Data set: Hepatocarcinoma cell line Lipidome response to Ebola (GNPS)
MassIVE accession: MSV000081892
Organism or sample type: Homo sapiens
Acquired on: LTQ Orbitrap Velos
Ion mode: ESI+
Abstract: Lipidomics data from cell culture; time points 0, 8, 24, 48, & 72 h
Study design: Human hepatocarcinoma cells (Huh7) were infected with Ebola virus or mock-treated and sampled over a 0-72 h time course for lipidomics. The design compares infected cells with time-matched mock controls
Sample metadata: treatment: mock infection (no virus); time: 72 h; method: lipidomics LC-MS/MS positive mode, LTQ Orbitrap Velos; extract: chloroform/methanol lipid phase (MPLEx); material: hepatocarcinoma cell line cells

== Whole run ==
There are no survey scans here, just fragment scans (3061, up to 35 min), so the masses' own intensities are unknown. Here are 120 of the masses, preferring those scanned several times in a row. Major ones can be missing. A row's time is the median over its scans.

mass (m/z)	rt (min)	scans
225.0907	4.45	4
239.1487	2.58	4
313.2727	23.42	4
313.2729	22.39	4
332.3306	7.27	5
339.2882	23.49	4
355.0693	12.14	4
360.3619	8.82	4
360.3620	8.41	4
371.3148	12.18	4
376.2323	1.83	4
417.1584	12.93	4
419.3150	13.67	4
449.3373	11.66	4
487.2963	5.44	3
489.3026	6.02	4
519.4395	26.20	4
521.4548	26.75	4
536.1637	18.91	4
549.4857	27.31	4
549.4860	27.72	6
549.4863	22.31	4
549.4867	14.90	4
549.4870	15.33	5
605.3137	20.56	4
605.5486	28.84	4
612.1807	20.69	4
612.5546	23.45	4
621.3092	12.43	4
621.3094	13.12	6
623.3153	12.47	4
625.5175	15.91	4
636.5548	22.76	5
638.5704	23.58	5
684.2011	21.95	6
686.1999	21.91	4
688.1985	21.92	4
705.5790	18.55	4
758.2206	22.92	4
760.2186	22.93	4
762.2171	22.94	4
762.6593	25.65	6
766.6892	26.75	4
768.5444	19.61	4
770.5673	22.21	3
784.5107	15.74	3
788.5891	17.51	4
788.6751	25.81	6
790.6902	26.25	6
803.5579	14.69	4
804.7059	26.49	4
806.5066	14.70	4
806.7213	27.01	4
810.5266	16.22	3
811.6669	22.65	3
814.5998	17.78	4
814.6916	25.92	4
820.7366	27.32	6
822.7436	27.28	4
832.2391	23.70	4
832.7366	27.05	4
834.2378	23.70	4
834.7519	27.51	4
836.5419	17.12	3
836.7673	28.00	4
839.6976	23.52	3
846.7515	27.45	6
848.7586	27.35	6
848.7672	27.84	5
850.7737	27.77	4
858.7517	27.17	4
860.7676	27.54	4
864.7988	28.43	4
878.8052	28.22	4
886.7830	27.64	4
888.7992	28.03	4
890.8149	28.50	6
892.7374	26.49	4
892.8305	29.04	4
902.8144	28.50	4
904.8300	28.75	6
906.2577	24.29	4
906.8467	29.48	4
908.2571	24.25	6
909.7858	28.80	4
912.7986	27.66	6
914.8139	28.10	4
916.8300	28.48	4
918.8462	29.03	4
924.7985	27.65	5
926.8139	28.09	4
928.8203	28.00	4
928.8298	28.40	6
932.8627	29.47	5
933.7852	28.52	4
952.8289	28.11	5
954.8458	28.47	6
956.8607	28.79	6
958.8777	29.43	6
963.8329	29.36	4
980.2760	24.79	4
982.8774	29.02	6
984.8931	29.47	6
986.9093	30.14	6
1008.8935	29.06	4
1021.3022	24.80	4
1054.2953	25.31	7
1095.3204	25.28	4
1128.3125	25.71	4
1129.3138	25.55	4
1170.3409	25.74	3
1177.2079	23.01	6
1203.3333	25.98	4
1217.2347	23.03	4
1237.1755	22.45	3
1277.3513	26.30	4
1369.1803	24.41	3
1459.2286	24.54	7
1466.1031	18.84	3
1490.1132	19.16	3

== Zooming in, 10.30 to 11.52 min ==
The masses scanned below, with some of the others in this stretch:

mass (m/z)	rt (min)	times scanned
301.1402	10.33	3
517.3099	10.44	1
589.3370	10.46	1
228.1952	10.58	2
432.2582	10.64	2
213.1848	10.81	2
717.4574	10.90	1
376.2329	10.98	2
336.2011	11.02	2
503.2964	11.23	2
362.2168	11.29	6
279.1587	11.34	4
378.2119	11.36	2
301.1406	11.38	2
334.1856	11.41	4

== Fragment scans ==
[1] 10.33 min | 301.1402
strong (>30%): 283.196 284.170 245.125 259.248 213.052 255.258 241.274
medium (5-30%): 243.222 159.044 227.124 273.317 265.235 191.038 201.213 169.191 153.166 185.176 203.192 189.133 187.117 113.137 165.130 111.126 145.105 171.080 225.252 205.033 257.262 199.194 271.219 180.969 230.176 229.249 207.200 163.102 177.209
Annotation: Tentative composition C16H22NaO4+. This scan alone may not settle the call. Much of the strong signal is not assigned to this ion.

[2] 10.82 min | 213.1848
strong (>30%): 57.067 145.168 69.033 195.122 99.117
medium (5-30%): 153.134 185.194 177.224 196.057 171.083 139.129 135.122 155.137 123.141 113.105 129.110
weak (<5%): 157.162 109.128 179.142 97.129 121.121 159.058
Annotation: By mass alone: 99.117 C7H15+, 69.033 C4H5O+.

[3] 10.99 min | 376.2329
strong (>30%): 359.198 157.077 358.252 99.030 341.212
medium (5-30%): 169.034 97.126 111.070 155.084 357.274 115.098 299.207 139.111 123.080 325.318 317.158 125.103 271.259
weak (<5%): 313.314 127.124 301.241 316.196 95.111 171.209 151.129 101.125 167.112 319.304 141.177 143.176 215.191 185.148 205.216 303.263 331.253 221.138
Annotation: By mass alone: 157.077 C10H9N2+, 123.080 C8H11O+, 115.098 C4H11N4+.

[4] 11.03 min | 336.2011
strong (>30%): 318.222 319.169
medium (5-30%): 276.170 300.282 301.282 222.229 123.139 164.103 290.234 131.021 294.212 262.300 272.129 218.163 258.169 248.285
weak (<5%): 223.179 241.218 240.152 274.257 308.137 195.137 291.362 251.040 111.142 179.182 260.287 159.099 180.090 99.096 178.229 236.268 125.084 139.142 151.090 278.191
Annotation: Tentative composition C15H30NO7+. Another ion of the same compound would help confirm this. Much of the strong signal is not assigned to this ion.

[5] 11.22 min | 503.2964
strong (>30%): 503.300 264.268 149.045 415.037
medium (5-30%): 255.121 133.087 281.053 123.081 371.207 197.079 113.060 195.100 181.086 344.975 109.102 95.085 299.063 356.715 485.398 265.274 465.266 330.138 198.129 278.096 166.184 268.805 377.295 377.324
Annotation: By mass alone: 123.081 C8H11O+, 113.060 C6H9O2+, 95.085 C7H11+.

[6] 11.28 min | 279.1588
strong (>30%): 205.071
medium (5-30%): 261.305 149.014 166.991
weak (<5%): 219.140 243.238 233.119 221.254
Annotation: Composition C16H23O4+; not identified further. This scan alone may not settle the call. Much of the strong signal is not assigned to this ion.

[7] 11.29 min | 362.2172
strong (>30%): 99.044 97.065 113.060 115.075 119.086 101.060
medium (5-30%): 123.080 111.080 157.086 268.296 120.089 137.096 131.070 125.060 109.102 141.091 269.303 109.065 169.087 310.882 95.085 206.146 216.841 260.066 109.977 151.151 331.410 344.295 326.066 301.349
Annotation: Tentative composition C17H32NO7+. Estimated probability 0.59.
Assigned peaks: 95.085 = C7H11+; 97.065 = C6H9O+; 99.044 = C5H7O2+; 101.060 = C5H9O2+; 109.065 = C7H9O+; 109.102 = C8H13+; 111.080 = C7H11O+; 113.060 = C6H9O2+; 115.075 = C6H11O2+; 119.086 = C9H11+; 123.080 = C8H11O+; 125.060 = C7H9O2+; 131.070 = C6H11O3+; 137.096 = C9H13O+; 141.091 = C8H13O2+; 157.086 = C8H13O3+; 169.087 = C9H13O3+

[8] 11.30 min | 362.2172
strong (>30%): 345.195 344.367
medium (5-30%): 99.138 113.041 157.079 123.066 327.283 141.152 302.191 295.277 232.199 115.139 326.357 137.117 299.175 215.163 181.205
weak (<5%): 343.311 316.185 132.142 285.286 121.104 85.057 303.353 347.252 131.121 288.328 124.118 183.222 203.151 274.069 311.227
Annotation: Tentative composition C17H32NO7+. This scan alone may not settle the call.

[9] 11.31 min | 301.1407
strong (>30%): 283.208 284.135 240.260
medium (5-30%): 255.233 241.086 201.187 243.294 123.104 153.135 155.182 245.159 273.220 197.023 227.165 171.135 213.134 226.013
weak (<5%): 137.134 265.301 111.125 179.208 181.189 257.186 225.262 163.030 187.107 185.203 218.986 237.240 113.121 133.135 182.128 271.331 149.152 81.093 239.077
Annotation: Composition C16H22NaO4+; not identified further. Another ion of the same compound would help confirm this. Much of the strong signal is not assigned to this ion.

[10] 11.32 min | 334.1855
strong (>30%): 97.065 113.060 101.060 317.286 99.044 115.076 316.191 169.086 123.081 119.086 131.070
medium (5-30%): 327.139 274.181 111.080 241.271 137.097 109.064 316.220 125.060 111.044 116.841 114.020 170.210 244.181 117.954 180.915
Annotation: Tentative composition C15H28NO7+. This scan alone may not settle the call. Estimated probability 0.74.
Assigned peaks: 97.065 = C6H9O+; 99.044 = C5H7O2+; 101.060 = C5H9O2+; 109.064 = C7H9O+; 111.044 = C6H7O2+; 111.080 = C7H11O+; 113.060 = C6H9O2+; 115.076 = C6H11O2+; 119.086 = C9H11+; 123.081 = C8H11O+; 125.060 = C7H9O2+; 131.070 = C6H11O3+; 137.097 = C9H13O+; 169.086 = C9H13O3+

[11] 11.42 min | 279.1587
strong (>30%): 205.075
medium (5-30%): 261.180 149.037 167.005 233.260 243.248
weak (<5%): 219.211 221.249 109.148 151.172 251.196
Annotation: Composition C16H23O4+; not identified further. This scan alone may not settle the call. Much of the strong signal is not assigned to this ion.

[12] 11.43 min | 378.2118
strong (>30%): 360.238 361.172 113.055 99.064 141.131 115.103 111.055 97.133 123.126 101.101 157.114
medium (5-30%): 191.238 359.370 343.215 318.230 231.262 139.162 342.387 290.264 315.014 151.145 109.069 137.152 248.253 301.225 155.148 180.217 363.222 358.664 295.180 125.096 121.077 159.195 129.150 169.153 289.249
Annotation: By mass alone: 111.055 C5H7N2O+.

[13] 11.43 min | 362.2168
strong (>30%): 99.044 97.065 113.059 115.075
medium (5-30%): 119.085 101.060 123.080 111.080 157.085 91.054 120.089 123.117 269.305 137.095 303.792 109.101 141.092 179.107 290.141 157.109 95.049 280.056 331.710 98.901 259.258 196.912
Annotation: Tentative composition C17H32NO7+. Estimated probability 0.59.
Assigned peaks: 91.054 = C7H7+; 95.049 = C6H7O+; 97.065 = C6H9O+; 99.044 = C5H7O2+; 101.060 = C5H9O2+; 109.101 = C8H13+; 111.080 = C7H11O+; 113.059 = C6H9O2+; 115.075 = C6H11O2+; 119.085 = C9H11+; 123.080 = C8H11O+; 123.117 = C9H15+; 137.095 = C9H13O+; 141.092 = C8H13O2+; 157.085 = C8H13O3+; 179.107 = C11H15O2+

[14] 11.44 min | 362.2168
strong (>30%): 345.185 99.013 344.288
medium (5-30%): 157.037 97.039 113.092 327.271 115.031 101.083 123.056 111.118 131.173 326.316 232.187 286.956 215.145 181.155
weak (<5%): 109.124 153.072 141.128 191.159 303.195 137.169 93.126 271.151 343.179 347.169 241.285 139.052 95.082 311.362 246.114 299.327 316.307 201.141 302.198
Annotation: Composition C17H32NO7+; not identified further. This scan alone may not settle the call. Much of the strong signal is not assigned to this ion.

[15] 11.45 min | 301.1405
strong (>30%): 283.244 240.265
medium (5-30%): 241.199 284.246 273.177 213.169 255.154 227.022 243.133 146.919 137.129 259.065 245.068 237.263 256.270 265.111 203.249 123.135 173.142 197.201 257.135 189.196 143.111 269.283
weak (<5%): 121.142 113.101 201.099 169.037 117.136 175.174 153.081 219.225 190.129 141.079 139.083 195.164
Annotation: Composition C16H22NaO4+; not identified further. Another ion of the same compound would help confirm this. Much of the strong signal is not assigned to this ion.

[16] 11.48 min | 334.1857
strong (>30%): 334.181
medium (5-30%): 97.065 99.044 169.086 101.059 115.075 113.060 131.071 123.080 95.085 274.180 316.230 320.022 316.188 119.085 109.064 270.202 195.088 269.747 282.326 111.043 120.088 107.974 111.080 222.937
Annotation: Candidate ion formulas, none certain: C15H28NO7+ 0.28. By mass alone: 123.080 C8H11O+, 119.085 C9H11+, 115.075 C6H11O2+, 113.060 C6H9O2+, 109.064 C7H9O+, 101.059 C5H9O2+, 99.044 C5H7O2+, 97.065 C6H9O+, 95.085 C7H11+.

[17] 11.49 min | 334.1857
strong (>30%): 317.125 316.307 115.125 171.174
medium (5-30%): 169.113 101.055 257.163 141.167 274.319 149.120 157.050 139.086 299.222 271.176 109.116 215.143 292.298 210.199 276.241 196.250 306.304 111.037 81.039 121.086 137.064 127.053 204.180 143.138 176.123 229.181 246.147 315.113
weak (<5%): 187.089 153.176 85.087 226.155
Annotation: Tentative composition C15H28NO7+. This scan alone may not settle the call. Much of the strong signal is not assigned to this ion.

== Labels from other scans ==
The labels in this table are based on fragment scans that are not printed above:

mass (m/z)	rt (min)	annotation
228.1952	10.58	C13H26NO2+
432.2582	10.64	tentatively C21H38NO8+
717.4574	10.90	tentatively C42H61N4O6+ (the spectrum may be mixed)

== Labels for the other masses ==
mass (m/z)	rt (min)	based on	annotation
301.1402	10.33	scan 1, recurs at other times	tentatively C16H22NaO4+ (the spectrum may be mixed) (perhaps background, or a peak's tail)
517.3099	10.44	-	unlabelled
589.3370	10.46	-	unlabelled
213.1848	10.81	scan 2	unlabelled
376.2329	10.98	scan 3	unlabelled
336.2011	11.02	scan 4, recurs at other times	tentatively C15H30NO7+ (the spectrum may be mixed) (perhaps background, or a peak's tail)
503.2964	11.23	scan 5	unlabelled
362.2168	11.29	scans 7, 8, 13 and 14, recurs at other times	tentatively C17H32NO7+ (perhaps background, or a peak's tail)
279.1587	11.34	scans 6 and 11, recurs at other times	probably C16H23O4+ (the spectrum may be mixed) (perhaps background, or a peak's tail)
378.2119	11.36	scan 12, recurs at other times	unlabelled (perhaps background, or a peak's tail)
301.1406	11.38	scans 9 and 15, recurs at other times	probably C16H22NaO4+ (the spectrum may be mixed) (perhaps background, or a peak's tail)
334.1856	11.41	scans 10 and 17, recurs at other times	tentatively C15H28NO7+ (perhaps background, or a peak's tail)